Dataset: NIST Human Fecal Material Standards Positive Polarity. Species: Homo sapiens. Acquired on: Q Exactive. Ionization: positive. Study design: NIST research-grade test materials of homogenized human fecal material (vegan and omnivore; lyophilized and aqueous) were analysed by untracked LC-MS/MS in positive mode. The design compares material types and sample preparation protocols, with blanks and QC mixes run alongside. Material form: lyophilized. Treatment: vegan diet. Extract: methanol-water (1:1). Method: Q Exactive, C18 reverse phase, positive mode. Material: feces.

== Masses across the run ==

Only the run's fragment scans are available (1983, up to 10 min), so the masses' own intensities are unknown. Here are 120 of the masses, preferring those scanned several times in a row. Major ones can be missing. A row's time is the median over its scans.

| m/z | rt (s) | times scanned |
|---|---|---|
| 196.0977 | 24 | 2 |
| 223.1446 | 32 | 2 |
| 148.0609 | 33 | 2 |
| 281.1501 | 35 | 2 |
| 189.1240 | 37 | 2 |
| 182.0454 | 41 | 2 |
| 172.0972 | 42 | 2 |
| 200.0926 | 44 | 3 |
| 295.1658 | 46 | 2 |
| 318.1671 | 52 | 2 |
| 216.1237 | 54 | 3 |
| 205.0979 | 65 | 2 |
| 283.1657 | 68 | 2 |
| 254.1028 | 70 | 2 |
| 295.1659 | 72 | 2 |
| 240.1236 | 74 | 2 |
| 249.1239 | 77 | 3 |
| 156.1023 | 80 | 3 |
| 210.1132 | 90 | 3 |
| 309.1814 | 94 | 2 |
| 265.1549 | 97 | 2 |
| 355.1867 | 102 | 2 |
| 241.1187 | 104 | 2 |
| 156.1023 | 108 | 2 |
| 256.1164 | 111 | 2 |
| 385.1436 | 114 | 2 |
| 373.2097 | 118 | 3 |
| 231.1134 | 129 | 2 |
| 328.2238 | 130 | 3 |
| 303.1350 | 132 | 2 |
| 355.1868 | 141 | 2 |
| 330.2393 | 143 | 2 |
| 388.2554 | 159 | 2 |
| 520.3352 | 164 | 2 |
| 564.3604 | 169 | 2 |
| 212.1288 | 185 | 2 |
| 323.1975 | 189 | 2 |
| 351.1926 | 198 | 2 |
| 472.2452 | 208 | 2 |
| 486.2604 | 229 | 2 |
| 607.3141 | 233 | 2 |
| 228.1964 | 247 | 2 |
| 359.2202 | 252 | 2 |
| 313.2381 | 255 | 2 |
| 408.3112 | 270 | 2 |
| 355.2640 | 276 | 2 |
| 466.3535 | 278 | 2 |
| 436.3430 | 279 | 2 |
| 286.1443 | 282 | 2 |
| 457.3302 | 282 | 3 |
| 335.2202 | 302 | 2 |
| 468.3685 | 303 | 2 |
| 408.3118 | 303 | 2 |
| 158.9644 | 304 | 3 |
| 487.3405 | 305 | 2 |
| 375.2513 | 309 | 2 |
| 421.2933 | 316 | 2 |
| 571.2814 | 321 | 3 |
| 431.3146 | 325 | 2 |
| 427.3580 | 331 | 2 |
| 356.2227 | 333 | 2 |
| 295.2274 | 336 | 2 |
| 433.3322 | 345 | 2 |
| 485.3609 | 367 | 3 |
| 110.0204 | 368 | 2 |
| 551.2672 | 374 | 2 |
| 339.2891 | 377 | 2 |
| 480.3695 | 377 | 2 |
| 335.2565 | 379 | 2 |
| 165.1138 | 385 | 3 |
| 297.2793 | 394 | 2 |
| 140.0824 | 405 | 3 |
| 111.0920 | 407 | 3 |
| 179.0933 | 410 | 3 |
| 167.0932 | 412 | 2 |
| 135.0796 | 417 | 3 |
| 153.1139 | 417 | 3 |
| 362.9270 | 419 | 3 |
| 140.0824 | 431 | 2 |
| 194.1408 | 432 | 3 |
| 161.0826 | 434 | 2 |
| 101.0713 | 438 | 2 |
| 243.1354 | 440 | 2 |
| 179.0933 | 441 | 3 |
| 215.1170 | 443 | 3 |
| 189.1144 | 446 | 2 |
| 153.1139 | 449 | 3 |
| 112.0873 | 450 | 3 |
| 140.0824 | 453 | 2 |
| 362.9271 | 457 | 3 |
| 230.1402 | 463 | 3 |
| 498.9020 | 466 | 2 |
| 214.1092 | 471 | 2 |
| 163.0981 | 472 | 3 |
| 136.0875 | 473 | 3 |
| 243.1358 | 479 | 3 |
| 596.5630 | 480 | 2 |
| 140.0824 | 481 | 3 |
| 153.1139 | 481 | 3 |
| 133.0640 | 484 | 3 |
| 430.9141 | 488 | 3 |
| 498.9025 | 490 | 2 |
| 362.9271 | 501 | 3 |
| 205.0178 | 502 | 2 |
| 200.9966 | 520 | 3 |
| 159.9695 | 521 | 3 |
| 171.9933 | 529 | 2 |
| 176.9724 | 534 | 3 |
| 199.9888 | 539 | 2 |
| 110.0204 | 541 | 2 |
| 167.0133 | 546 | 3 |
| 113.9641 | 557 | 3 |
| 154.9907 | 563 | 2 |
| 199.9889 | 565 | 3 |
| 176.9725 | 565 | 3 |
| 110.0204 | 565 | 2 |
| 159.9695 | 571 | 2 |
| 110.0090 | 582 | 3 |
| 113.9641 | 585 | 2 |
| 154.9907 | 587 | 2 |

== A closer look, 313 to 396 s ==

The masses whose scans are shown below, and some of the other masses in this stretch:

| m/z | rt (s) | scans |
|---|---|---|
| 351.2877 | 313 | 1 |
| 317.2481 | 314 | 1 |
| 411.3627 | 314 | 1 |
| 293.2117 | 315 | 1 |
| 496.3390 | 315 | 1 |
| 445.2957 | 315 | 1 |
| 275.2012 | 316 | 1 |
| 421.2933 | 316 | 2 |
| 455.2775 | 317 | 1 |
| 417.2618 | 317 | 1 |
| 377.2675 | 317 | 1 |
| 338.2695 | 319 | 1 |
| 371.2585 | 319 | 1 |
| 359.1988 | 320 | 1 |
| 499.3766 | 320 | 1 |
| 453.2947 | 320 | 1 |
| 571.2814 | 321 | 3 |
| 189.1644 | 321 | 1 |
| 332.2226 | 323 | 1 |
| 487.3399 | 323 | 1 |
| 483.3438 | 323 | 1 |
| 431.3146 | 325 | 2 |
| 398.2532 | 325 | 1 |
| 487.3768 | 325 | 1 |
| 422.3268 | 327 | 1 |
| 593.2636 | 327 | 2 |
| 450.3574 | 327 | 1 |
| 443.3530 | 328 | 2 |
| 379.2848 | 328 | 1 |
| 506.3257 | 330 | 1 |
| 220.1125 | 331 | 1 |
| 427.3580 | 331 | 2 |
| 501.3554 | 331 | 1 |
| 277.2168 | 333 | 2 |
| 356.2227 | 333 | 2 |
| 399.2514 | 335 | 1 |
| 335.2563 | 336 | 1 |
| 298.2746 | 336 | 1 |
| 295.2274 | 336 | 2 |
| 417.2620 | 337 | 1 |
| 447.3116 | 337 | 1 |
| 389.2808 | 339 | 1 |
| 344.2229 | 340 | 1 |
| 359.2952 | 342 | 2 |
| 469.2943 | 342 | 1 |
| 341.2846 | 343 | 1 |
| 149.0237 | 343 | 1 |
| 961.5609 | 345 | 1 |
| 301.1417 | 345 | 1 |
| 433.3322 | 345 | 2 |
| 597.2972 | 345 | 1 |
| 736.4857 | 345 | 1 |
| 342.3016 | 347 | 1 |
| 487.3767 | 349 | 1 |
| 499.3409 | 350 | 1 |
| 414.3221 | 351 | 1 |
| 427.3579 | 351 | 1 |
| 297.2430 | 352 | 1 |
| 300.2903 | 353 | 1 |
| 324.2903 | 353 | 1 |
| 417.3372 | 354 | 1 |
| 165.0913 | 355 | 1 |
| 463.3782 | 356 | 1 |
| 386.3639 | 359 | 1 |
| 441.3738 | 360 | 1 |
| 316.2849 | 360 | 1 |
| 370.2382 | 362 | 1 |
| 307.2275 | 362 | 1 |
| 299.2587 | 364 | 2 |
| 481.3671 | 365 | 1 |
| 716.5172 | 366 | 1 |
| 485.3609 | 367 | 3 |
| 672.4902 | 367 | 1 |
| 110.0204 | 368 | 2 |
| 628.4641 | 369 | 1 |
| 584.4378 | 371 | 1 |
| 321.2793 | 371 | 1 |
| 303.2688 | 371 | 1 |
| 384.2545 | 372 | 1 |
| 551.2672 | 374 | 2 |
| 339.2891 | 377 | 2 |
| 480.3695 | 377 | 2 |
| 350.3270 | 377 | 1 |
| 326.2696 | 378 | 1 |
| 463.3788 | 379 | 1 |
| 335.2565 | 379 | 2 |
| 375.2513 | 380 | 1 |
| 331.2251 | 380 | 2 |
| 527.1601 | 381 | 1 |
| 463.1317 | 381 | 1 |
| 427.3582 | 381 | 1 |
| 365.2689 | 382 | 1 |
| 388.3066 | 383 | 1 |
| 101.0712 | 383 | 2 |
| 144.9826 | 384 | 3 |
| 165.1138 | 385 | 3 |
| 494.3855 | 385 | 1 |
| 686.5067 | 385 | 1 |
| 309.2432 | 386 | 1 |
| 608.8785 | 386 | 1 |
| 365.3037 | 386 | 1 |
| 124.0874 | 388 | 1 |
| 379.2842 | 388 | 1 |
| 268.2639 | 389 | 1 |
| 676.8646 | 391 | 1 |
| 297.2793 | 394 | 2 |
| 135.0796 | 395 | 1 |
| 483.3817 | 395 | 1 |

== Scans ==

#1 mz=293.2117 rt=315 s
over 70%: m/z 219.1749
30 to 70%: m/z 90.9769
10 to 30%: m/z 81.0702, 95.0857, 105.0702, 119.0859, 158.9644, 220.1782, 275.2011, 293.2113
The ion is C18H29O3+.
Annotated peaks:
- 81.0702 C6H9+
- 95.0857 C7H11+
- 105.0702 C8H9+
- 119.0859 C9H11+
- 219.1749 C15H23O+ loss of C3H6O2
- 275.2011 C18H27O2+ loss of H2O
- 293.2113 C18H29O3+ (precursor)

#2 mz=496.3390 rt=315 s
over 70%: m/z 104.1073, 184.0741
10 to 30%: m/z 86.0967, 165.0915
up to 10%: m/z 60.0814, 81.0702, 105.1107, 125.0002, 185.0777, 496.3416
The ion is C24H51NO7P+.
Annotated peaks:
- 60.0814 C3H10N+
- 81.0702 C6H9+
- 86.0967 C5H12N+
- 104.1073 C5H14NO+
- 125.0002 C2H6O4P+
- 165.0915 C10H13O2+
- 184.0741 C5H15NO4P+
- 496.3416 C24H51NO7P+ (precursor)

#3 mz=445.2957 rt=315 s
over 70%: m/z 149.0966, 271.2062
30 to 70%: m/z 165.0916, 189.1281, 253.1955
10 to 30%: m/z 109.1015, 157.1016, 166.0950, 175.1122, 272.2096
Ion C27H41O5+, likely [M+H]+ of C27H40O5; structure open.
Annotated peaks:
- 109.1015 C8H13+
- 149.0966 C10H13O+
- 157.1016 C12H13+
- 165.0916 C10H13O2+
- 175.1122 C12H15O+
- 189.1281 C13H17O+
- 253.1955 C19H25+
- 271.2062 C19H27O+

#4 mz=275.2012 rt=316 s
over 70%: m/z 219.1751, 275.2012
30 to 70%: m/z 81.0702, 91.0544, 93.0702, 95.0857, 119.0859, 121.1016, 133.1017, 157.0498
By mass alone: 133.1017 C10H13+, 121.1016 C9H13+, 119.0859 C9H11+, 95.0857 C7H11+, 93.0702 C7H9+, 91.0544 C7H7+, 81.0702 C6H9+. No formula scored well. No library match.

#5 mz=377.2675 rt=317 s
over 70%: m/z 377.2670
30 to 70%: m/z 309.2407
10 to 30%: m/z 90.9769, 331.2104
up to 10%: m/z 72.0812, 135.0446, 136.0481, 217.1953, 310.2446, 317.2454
The ion is C21H38NaO4+. This ion alone may not settle the call.
Annotated peaks:
- 135.0446 C8H7O2+
- 217.1953 C16H25+
- 309.2407 C17H34NaO3+ loss of C4H4O
- 317.2454 C19H34NaO2+ loss of C2H4O2
- 377.2670 C21H38NaO4+ (precursor)

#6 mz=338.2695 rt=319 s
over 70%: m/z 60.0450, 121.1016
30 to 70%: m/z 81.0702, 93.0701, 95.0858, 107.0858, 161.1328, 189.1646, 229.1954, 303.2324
The ion is C20H36NO3+.
Annotated peaks:
- 81.0702 C6H9+
- 93.0701 C7H9+
- 95.0858 C7H11+
- 107.0858 C8H11+
- 121.1016 C9H13+
- 161.1328 C12H17+
- 189.1646 C14H21+
- 229.1954 C17H25+
- 303.2324 C20H31O2+ loss of H2O + NH3

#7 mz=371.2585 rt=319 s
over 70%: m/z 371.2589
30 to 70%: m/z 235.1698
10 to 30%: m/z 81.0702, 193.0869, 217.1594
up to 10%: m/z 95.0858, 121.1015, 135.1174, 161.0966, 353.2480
[M+H]+ of C24H34O3; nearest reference CC(CCC(=O)O)C1CCC2C3=CC=C4CC(=O)CCC4(C)C3CCC21C, or a close isomer.
Annotated peaks:
- 95.0858 C7H11+
- 121.1015 C9H13+
- 135.1174 C10H15+
- 161.0966 C11H13O+
- 217.1594 C15H21O+
- 235.1698 C15H23O2+
- 353.2480 C24H33O2+ loss of H2O
- 371.2589 C24H35O3+ (precursor)

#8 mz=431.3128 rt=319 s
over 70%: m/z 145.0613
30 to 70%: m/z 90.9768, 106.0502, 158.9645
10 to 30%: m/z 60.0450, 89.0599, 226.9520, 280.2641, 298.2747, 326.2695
Ion C22H43N2O6+, likely [M+H]+ of C22H42N2O6; structure open.
Annotated peaks:
- 60.0450 C2H6NO+
- 106.0502 C3H8NO3+
- 145.0613 C5H9N2O3+
- 280.2641 C18H34NO+
- 298.2747 C18H36NO2+
- 326.2695 C19H36NO3+

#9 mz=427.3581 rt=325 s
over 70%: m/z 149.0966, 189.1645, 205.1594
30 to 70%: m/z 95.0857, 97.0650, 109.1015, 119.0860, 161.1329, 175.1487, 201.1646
The ion is C29H47O2+.
Annotated peaks:
- 95.0857 C7H11+
- 97.0650 C6H9O+
- 109.1015 C8H13+
- 119.0860 C9H11+
- 149.0966 C10H13O+
- 161.1329 C12H17+
- 175.1487 C13H19+
- 189.1645 C14H21+
- 201.1646 C15H21+
- 205.1594 C14H21O+

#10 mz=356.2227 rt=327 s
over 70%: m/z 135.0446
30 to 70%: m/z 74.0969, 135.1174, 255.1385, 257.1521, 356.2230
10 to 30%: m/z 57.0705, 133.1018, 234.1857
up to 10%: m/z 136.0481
The ion is C22H30NO3+.
Annotated peaks:
- 57.0705 C4H9+
- 74.0969 C4H12N+
- 133.1018 C10H13+
- 135.0446 C8H7O2+
- 135.1174 C10H15+
- 234.1857 C15H24NO+
- 255.1385 C17H19O2+
- 356.2230 C22H30NO3+ (precursor)

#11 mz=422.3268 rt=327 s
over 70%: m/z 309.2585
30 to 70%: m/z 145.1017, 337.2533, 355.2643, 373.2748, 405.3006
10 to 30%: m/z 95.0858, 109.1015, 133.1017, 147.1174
The ion is C25H44NO4+.
Annotated peaks:
- 95.0858 C7H11+
- 109.1015 C8H13+
- 133.1017 C10H13+
- 145.1017 C11H13+
- 147.1174 C11H15+
- 309.2585 C23H33+
- 337.2533 C24H33O+
- 355.2643 C24H35O2+
- 373.2748 C24H37O3+
- 405.3006 C25H41O4+ loss of NH3

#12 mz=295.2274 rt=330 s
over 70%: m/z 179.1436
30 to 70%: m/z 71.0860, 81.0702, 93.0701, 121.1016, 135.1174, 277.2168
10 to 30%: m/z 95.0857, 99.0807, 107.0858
FA 18:3;O, C18H30O3, [M+H]+ (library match).
Annotated peaks:
- 71.0860 C5H11+
- 81.0702 C6H9+
- 93.0701 C7H9+
- 95.0857 C7H11+
- 99.0807 C6H11O+
- 107.0858 C8H11+
- 121.1016 C9H13+
- 135.1174 C10H15+
- 179.1436 C12H19O+
- 277.2168 C18H29O2+ loss of H2O

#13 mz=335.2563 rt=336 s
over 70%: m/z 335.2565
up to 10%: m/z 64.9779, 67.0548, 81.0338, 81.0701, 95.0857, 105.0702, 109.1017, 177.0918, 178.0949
The ion is C19H36NaO3+. This ion alone may not settle the call.
Annotated peaks:
- 67.0548 C5H7+
- 81.0338 C5H5O+
- 81.0701 C6H9+
- 95.0857 C7H11+
- 105.0702 C8H9+
- 109.1017 C8H13+
- 335.2565 C19H36NaO3+ (precursor)

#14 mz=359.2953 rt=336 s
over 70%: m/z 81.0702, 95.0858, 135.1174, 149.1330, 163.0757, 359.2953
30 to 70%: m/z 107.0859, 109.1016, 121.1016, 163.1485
[M+H-H2O]+, C24H40O3, C(CC(=O)O)C(C)C1CCC2C3CCC4CC(O)CCC4(C)C3CCC12C, Lithocholic acid [level 2].
Annotated peaks:
- 81.0702 C6H9+
- 95.0858 C7H11+
- 107.0859 C8H11+
- 109.1016 C8H13+
- 121.1016 C9H13+
- 135.1174 C10H15+
- 149.1330 C11H17+
- 163.0757 C10H11O2+
- 163.1485 C12H19+
- 359.2953 C24H39O2+ (precursor)

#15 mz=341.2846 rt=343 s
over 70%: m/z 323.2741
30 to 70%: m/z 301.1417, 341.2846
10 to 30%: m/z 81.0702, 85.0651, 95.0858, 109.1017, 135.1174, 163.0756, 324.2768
Appears at about the same time as scan 14, and together they fit one molecule, C24H40O3, as [M+H-H2O]+ there and [M+H-2H2O]+ here. That would make the ion C24H37O+.
Structure candidates, most likely first:
- CC(CCC=O)C1CCC2C3CCC4CC(O)CCC4(C)C3=CCC12C as [M+H-H2O]+, p=0.04
- CC(=O)CCCC1CCC2C3CC=C4CC(O)CCC4(C)C3CCC12C as [M+H-H2O]+, p=0.03
- Lithocholic acid, CC(CCC(=O)O)C1CCC2C3CCC4CC(O)CCC4(C)C3CCC12C as [M+H-2H2O]+, p=0.03
- not listed, p=0.90
Annotated peaks:
- 81.0702 C6H9+
- 85.0651 C5H9O+
- 95.0858 C7H11+
- 109.1017 C8H13+
- 135.1174 C10H15+
- 323.2741 C24H35+ loss of H2O
- 341.2846 C24H37O+ (precursor)

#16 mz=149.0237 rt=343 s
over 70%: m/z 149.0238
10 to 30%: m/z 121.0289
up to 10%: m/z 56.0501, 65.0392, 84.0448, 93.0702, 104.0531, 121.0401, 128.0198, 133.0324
The ion is C8H5O3+.
Annotated peaks:
- 65.0392 C5H5+ loss of C3O3
- 121.0289 C7H5O2+ loss of CO
- 149.0238 C8H5O3+ (precursor)

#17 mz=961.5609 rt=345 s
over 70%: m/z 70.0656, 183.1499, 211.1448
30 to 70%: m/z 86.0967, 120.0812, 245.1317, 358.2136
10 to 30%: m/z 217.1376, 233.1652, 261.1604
Ion C51H77N8O8S+, likely [M+H]+ of C51H76N8O8S; structure open.
Annotated peaks:
- 70.0656 C4H8N+
- 86.0967 C5H12N+
- 120.0812 C8H10N+
- 183.1499 C10H19N2O+
- 217.1376 C10H21N2OS+
- 233.1652 C14H21N2O+

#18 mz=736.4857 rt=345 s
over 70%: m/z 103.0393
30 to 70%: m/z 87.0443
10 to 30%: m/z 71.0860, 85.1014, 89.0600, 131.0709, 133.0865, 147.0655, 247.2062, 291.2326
Ion C37H70NO13+, likely [M+NH4]+ of C37H66O13; structure open.
Structure candidates for C37H66O13 [M+NH4]+, most likely first:
- CCCCCCCCCc1ccc(OCCOCCOCCOCCOCCOCCOCCOCCOCCOCCOCC(=O)O)cc1, p=0.45
- CCC(C)CCC(CC)c1ccc(OCCOCCOCCOCCOCCOCCOCCOCCOCCOCCOCC(=O)O)cc1, p=0.07
- not listed, p=0.48
Annotated peaks:
- 71.0860 C5H11+
- 85.1014 C6H13+
- 87.0443 C4H7O2+
- 89.0600 C4H9O2+
- 103.0393 C4H7O3+
- 131.0709 C6H11O3+
- 133.0865 C6H13O3+
- 147.0655 C6H11O4+
- 247.2062 C17H27O+
- 291.2326 C19H31O2+

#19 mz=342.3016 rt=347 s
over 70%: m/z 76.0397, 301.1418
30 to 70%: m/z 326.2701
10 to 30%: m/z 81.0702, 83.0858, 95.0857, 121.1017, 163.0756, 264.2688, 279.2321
Tentatively N-octadecanoyl-glycine, CCCCCCCCCCCCCCCCCC(=O)NCC(=O)O or a related isomer (C20H39NO3, [M+H]+). Class: Carboxylic acids and derivatives.
Annotated peaks:
- 76.0397 C2H6NO2+
- 81.0702 C6H9+
- 83.0858 C6H11+
- 95.0857 C7H11+
- 121.1017 C9H13+
- 264.2688 C18H34N+ loss of C2H6O3
- 279.2321 C18H31O2+
- 326.2701 C19H36NO3+ loss of CH4

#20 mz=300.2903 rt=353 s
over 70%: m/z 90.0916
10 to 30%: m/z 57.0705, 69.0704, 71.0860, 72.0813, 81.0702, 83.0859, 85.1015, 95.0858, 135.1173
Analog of FA 18:1; mass difference +17.0265, +H3N. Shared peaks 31, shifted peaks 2. Ion formula C18H38NO2+. The formula is firmer than the structure.
Annotated peaks:
- 57.0705 C4H9+
- 69.0704 C5H9+
- 71.0860 C5H11+
- 72.0813 C4H10N+
- 81.0702 C6H9+
- 83.0859 C6H11+
- 85.1015 C6H13+
- 90.0916 C4H12NO+
- 95.0858 C7H11+
- 135.1173 C10H15+

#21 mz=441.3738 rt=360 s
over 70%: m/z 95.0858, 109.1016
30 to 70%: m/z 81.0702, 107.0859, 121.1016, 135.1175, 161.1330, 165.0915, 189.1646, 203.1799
The ion is C30H49O2+.
Annotated peaks:
- 81.0702 C6H9+
- 95.0858 C7H11+
- 107.0859 C8H11+
- 109.1016 C8H13+
- 121.1016 C9H13+
- 135.1175 C10H15+
- 161.1330 C12H17+
- 165.0915 C10H13O2+
- 189.1646 C14H21+
- 203.1799 C15H23+

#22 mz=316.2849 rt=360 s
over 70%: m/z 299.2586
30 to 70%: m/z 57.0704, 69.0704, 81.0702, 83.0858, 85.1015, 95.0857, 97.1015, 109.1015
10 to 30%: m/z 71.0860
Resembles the [M+H]+ spectrum of FA 18:1 amide (m/z 282.2791); the precursor differs by +H2O2. 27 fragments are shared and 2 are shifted. That gives C18H37NO3 ([M+H]+). The link is tentative.
Annotated peaks:
- 57.0704 C4H9+
- 69.0704 C5H9+
- 71.0860 C5H11+
- 81.0702 C6H9+
- 83.0858 C6H11+
- 85.1015 C6H13+
- 95.0857 C7H11+
- 97.1015 C7H13+
- 109.1015 C8H13+
- 299.2586 C18H35O3+ loss of NH3

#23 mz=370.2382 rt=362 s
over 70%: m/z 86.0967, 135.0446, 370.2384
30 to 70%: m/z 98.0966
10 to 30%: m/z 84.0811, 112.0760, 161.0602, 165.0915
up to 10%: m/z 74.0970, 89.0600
Level 3: related to the [M+H]+ ion of piperettine, O=C(CCCCC=Cc1ccc2c(c1)OCO2)N1CCCCC1, with +C4H6 (+54.0470 Da). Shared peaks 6, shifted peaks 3. Formula C23H31NO3, [M+H]+. The scaffold is a hypothesis.
Annotated peaks:
- 84.0811 C5H10N+
- 86.0967 C5H12N+
- 98.0966 C6H12N+
- 112.0760 C6H10NO+
- 135.0446 C8H7O2+
- 370.2384 C23H32NO3+ (precursor)

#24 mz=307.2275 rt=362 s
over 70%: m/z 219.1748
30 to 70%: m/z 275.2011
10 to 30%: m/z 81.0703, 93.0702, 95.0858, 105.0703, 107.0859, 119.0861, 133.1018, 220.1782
The ion is C19H31O3+.
Annotated peaks:
- 81.0703 C6H9+
- 93.0702 C7H9+
- 95.0858 C7H11+
- 105.0703 C8H9+
- 107.0859 C8H11+
- 119.0861 C9H11+
- 133.1018 C10H13+
- 219.1748 C15H23O+ loss of C4H8O2
- 275.2011 C18H27O2+ loss of CH4O

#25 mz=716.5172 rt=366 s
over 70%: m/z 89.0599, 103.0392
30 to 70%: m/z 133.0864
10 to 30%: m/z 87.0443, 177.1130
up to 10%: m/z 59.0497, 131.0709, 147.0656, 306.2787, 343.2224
Ion C35H74NO13+, likely [M+NH4]+ of C35H70O13; structure open. Class: Carboxylic acids and derivatives.
Structure candidates for C35H70O13 [M+NH4]+, most likely first:
- CCCCCCCCCCCCCOCCOCCOCCOCCOCCOCCOCCOCCOCCOCCOCC(=O)O, p=0.18
- CCCCCCCCCCCCCOC(=O)COCCOCCOCCOCCOCCOCCOCCOCCOCCOCCO (in silico), p=0.03
- not listed, p=0.79
Annotated peaks:
- 59.0497 C3H7O+
- 87.0443 C4H7O2+
- 89.0599 C4H9O2+
- 103.0392 C4H7O3+
- 131.0709 C6H11O3+
- 133.0864 C6H13O3+
- 147.0656 C6H11O4+
- 177.1130 C8H17O4+

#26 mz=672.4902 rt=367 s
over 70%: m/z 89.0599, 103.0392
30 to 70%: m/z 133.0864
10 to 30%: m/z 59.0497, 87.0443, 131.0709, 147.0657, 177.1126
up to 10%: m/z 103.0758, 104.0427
Ion C33H70NO12+, likely [M+NH4]+ of C33H66O12; structure open.
Annotated peaks:
- 59.0497 C3H7O+
- 87.0443 C4H7O2+
- 89.0599 C4H9O2+
- 103.0392 C4H7O3+
- 103.0758 C5H11O2+
- 131.0709 C6H11O3+
- 133.0864 C6H13O3+
- 147.0657 C6H11O4+
- 177.1126 C8H17O4+

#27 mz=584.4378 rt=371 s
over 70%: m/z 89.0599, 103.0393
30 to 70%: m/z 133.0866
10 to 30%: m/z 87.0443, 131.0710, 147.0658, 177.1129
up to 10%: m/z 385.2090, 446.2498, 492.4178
Ion C29H62NO10+, likely [M+NH4]+ of C29H58O10; structure open.
Structure candidates for C29H58O10 [M+NH4]+, most likely first:
- CCCCCCCCCCCCCOCCOCCOCCOCCOCCOCCOCCOCC(=O)O, p=0.24
- not listed, p=0.76
Annotated peaks:
- 87.0443 C4H7O2+
- 89.0599 C4H9O2+
- 103.0393 C4H7O3+
- 131.0710 C6H11O3+
- 133.0866 C6H13O3+
- 147.0658 C6H11O4+
- 177.1129 C8H17O4+
- 385.2090 C16H33O10+

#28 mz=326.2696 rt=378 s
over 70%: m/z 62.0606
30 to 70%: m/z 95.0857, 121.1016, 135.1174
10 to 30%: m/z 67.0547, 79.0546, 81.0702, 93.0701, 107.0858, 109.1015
The ion is C19H36NO3+.
Annotated peaks:
- 62.0606 C2H8NO+
- 67.0547 C5H7+
- 79.0546 C6H7+
- 81.0702 C6H9+
- 93.0701 C7H9+
- 95.0857 C7H11+
- 107.0858 C8H11+
- 109.1015 C8H13+
- 121.1016 C9H13+
- 135.1174 C10H15+

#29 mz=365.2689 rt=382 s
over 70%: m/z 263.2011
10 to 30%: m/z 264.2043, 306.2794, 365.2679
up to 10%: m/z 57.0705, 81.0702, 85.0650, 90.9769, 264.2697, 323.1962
Ion C22H37O4+, likely [M+H]+ of C22H36O4; structure open. A better scan would help confirm this.
Annotated peaks:
- 57.0705 C4H9+
- 85.0650 C5H9O+
- 263.2011 C17H27O2+
- 365.2679 C22H37O4+ (precursor)

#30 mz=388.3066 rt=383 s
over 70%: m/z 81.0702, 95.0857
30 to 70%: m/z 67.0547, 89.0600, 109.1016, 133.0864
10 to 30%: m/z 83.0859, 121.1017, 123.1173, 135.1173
Tentatively 1,4r-diacetoxy-2r-hydroxy-n-heptadeca-16-ene, C=CCCCCCCCCCCCC(CC(O)COC(C)=O)OC(C)=O or a related isomer (C21H38O5, [M+NH4]+).
Structure candidates for C21H38O5 [M+NH4]+, most likely first:
- 1,4r-diacetoxy-2r-hydroxy-n-heptadeca-16-ene, C=CCCCCCCCCCCCC(CC(O)COC(C)=O)OC(C)=O, p=0.23
- 1,2r-diacetoxy-4r-hydroxy-n-heptadeca-16-ene, C=CCCCCCCCCCCCC(O)CC(COC(C)=O)OC(C)=O, p=0.10
- [(2R,4R)-2-acetyloxy-1-hydroxyheptadec-16-en-4-yl] acetate, C=CCCCCCCCCCCCC(CC(CO)OC(C)=O)OC(C)=O, p=0.06
- not listed, p=0.61
Annotated peaks:
- 67.0547 C5H7+
- 81.0702 C6H9+
- 83.0859 C6H11+
- 95.0857 C7H11+
- 109.1016 C8H13+
- 121.1017 C9H13+
- 123.1173 C9H15+
- 135.1173 C10H15+

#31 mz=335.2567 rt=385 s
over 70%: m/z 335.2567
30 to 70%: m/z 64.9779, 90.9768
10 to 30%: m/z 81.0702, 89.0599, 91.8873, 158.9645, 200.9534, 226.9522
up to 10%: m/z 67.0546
Best ion formula, uncertain: C19H36NaO3+. A better scan would help confirm this. Much of the strong signal is not assigned to this ion.

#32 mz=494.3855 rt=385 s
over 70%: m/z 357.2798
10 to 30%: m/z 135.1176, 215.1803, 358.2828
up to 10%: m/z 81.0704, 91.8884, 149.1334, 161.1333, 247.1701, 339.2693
Ion C29H52NO5+, likely [M+NH4]+ of C29H48O5; structure open. Much of the strong signal is not assigned to this ion.

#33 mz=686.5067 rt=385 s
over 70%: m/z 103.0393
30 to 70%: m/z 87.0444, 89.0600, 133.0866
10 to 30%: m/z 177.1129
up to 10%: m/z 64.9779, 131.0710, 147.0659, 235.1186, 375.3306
Ion C34H72NO12+, likely [M+NH4]+ of C34H68O12; structure open.
Structure candidates for C34H68O12 [M+NH4]+, most likely first:
- CCCCCCCCCCCCCCOCCOCCOCCOCCOCCOCCOCCOCCOCCOCC(=O)O, p=0.11
- CCCCCCCCCCOCCOCCOCCOCCOCCOCCOCCOCCOCCOCC(=O)OC(C)(C)C, p=0.07
- CCCCCCCCCCCCCCOC(=O)COCCOCCOCCOCCOCCOCCOCCOCCOCCO (in silico), p=0.05
- not listed, p=0.77
Annotated peaks:
- 87.0444 C4H7O2+
- 89.0600 C4H9O2+
- 103.0393 C4H7O3+
- 131.0710 C6H11O3+
- 133.0866 C6H13O3+
- 147.0659 C6H11O4+
- 177.1129 C8H17O4+
- 235.1186 C10H19O6+

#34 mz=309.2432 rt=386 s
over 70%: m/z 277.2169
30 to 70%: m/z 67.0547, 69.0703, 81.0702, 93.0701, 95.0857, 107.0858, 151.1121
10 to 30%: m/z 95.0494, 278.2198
Likely the lipid FA 18:3;O methyl ester (C19H32O3, [M+H]+).
Annotated peaks:
- 67.0547 C5H7+
- 69.0703 C5H9+
- 81.0702 C6H9+
- 93.0701 C7H9+
- 95.0494 C6H7O+
- 95.0857 C7H11+
- 107.0858 C8H11+
- 151.1121 C10H15O+
- 277.2169 C18H29O2+ loss of CH4O

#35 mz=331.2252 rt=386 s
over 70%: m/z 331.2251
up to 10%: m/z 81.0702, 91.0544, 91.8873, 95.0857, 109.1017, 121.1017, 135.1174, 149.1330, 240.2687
The ion is C19H32NaO3+. This ion alone may not settle the call.
Annotated peaks:
- 81.0702 C6H9+
- 91.0544 C7H7+
- 95.0857 C7H11+
- 109.1017 C8H13+
- 121.1017 C9H13+
- 135.1174 C10H15+
- 149.1330 C11H17+
- 331.2251 C19H32NaO3+ (precursor)

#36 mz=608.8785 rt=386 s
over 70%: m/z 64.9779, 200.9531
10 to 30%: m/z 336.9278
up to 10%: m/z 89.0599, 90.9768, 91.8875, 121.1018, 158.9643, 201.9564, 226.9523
Reads as inorganic or metal-containing ion.

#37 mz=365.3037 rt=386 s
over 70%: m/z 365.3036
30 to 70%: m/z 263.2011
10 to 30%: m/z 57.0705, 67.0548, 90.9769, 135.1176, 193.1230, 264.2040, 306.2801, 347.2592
By mass alone: 135.1176 C10H15+, 67.0548 C5H7+, 57.0705 C4H9+. No formula scored well. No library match.

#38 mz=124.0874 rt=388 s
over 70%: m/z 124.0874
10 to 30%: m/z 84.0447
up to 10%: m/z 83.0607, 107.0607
The ion is C6H10N3+.

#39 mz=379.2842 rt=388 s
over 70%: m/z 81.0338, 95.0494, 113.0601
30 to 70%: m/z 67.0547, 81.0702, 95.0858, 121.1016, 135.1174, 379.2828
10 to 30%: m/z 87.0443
Best ion formula, uncertain: C23H39O4+.
Structure candidates for C23H38O4 [M+H]+, most likely first:
- Persenone A, CCCCCC=CCC=CCCCCCC=CC(=O)CC(O)COC(C)=O, p=0.49
- not listed, p=0.51
Annotated peaks:
- 67.0547 C5H7+
- 81.0338 C5H5O+
- 81.0702 C6H9+
- 87.0443 C4H7O2+
- 95.0494 C6H7O+
- 95.0858 C7H11+
- 113.0601 C6H9O2+
- 121.1016 C9H13+
- 135.1174 C10H15+
- 379.2828 C23H39O4+ (precursor)

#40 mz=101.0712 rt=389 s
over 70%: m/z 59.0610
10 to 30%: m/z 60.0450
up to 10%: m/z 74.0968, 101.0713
Ion C4H9N2O+, likely [M+H]+ of C4H8N2O; structure open.
Structure candidates for C4H8N2O [M+H]+, most likely first:
- N-(1-aminoethylidene)acetamide, CC(=O)N=C(C)N, p=0.20
- N-(methyliminomethyl)acetamide, CN=CNC(C)=O, p=0.05
- not listed, p=0.75
Annotated peaks:
- 59.0610 C2H7N2+ loss of C2H2O
- 60.0450 C2H6NO+ loss of C2H3N
- 101.0713 C4H9N2O+ (precursor)

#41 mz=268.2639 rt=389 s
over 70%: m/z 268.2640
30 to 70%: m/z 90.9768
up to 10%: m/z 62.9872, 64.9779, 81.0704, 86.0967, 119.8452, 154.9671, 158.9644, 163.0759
By mass alone: 86.0967 C5H12N+, 81.0704 C6H9+. No formula scored well. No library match.

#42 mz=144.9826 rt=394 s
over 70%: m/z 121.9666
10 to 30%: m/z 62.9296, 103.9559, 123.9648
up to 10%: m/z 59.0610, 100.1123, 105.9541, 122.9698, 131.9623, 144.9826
Reads as inorganic or metal-containing ion.

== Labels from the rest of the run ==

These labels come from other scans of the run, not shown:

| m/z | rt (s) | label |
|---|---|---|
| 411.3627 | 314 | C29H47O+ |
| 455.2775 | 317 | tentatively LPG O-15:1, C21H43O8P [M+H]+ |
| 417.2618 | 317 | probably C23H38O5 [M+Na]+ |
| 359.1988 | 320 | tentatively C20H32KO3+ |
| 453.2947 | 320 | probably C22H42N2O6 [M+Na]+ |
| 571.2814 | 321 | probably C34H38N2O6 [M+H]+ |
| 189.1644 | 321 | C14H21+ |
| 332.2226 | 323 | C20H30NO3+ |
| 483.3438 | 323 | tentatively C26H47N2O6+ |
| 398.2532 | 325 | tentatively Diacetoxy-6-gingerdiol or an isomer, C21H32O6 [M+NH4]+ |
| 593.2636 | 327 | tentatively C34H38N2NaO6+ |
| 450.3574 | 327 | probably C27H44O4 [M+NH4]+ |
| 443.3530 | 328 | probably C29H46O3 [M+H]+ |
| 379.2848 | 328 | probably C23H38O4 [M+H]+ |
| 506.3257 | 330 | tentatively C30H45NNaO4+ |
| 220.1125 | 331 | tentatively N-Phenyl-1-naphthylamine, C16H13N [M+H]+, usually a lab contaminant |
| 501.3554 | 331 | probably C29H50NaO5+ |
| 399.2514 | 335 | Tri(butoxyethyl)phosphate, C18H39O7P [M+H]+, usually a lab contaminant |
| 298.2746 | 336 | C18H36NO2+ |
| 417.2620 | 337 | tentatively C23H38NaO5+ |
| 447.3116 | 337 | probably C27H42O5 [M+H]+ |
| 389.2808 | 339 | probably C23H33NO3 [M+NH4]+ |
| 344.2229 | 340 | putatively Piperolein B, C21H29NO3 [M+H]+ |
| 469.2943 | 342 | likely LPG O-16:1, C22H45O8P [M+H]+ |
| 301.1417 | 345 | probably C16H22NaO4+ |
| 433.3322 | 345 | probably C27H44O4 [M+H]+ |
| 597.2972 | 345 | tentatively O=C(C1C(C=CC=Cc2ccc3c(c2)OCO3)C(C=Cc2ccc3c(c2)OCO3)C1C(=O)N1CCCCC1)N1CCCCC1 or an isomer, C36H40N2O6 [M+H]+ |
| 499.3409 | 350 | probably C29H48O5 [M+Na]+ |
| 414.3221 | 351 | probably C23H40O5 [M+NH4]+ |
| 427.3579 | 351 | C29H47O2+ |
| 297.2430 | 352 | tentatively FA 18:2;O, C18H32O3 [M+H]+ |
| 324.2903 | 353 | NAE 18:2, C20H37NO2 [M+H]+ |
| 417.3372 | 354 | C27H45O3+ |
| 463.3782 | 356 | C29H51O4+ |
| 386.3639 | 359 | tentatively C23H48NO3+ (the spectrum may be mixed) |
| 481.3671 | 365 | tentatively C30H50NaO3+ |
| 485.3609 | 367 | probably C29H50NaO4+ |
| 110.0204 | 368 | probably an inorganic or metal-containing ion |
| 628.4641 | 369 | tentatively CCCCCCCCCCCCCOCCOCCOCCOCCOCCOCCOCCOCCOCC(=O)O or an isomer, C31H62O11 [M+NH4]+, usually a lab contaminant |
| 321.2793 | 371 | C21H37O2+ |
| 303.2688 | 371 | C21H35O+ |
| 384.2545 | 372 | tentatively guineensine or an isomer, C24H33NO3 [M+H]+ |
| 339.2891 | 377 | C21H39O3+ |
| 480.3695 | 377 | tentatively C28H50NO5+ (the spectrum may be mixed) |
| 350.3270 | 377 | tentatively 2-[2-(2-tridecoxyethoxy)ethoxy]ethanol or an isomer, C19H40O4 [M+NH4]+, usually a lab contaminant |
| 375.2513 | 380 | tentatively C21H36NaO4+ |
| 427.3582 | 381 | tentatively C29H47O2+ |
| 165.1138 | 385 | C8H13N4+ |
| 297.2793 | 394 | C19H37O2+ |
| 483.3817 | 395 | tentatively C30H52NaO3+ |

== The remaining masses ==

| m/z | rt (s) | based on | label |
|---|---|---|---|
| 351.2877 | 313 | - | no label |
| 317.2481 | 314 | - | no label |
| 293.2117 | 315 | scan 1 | C18H29O3+ |
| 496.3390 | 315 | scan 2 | C24H51NO7P+ |
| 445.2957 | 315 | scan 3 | probably C27H40O5 [M+H]+ |
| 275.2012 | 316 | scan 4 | no label |
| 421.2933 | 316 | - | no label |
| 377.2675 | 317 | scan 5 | probably C21H38NaO4+ |
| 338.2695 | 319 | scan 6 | C20H36NO3+ |
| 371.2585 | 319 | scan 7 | tentatively CC(CCC(=O)O)C1CCC2C3=CC=C4CC(=O)CCC4(C)C3CCC21C or an isomer, C24H34O3 [M+H]+ |
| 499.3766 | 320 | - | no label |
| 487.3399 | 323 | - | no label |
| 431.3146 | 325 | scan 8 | probably C22H42N2O6 [M+H]+ |
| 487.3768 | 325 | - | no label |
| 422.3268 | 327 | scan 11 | C25H44NO4+ |
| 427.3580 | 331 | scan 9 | C29H47O2+ |
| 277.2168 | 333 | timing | probably [M+H-H2O]+ of the molecule that gives 295.2274 (putatively FA 18:3;O) |
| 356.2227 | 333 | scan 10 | C22H30NO3+ |
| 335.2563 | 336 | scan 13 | probably C19H36NaO3+ |
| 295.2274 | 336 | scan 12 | putatively FA 18:3;O, C18H30O3 [M+H]+ |
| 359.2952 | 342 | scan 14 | putatively Lithocholic acid, C24H40O3 [M+H-H2O]+ |
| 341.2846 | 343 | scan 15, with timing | probably [M+H-2H2O]+ of the molecule that gives 359.2952 (putatively Lithocholic acid) |
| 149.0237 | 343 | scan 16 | C8H5O3+ |
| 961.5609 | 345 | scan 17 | probably C51H76N8O8S [M+H]+ |
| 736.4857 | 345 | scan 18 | probably C37H66O13 [M+NH4]+ |
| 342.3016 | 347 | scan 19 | tentatively N-octadecanoyl-glycine or an isomer, C20H39NO3 [M+H]+ |
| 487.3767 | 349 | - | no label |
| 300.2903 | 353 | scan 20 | C18H38NO2+ |
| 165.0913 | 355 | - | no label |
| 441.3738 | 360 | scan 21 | C30H49O2+ |
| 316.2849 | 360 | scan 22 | probably C18H37NO3 [M+H]+ |
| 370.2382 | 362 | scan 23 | probably C23H31NO3 [M+H]+ |
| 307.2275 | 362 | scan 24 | C19H31O3+ |
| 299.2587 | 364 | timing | probably [M+H-NH3]+ of the molecule that gives 316.2849 (C18H37NO3) |
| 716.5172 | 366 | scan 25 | probably C35H70O13 [M+NH4]+ |
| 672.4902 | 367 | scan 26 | probably C33H66O12 [M+NH4]+ |
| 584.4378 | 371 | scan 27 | probably C29H58O10 [M+NH4]+ |
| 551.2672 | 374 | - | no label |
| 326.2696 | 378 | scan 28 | C19H36NO3+ |
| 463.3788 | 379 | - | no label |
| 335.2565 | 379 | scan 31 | tentatively C19H36NaO3+ (the spectrum may be mixed) |
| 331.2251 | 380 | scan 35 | probably C19H32NaO3+ |
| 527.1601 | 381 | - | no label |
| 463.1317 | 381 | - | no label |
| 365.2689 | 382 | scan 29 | probably C22H36O4 [M+H]+ |
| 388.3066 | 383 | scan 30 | tentatively 1,4r-diacetoxy-2r-hydroxy-n-heptadeca-16-ene or an isomer, C21H38O5 [M+NH4]+ |
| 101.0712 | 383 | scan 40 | probably C4H8N2O [M+H]+ |
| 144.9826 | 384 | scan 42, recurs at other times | probably an inorganic or metal-containing ion (perhaps background, or a peak's tail) |
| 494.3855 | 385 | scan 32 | probably C29H48O5 [M+NH4]+ (the spectrum may be mixed) |
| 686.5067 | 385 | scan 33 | probably C34H68O12 [M+NH4]+ |
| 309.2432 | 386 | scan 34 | likely FA 18:3;O methyl ester, C19H32O3 [M+H]+ |
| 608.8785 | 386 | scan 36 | probably an inorganic or metal-containing ion |
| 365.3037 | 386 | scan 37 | no label |
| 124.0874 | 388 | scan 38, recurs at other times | probably C6H10N3+ (perhaps background, or a peak's tail) |
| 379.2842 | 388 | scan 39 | tentatively C23H39O4+ |
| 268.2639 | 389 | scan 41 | no label |
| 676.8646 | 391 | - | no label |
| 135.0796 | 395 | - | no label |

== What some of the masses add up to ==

- At 336 s, 2 masses probably come from one molecule, putatively FA 18:3;O (C18H30O3): 295.2274 [M+H]+ and 277.2168 [M+H-H2O]+.
- At 342 s, 2 masses probably come from one molecule, putatively Lithocholic acid (C24H40O3): 359.2952 [M+H-H2O]+ and 341.2846 [M+H-2H2O]+.
- At 360 s, 2 masses probably come from one molecule, C18H37NO3: 316.2849 [M+H]+ and 299.2587 [M+H-NH3]+.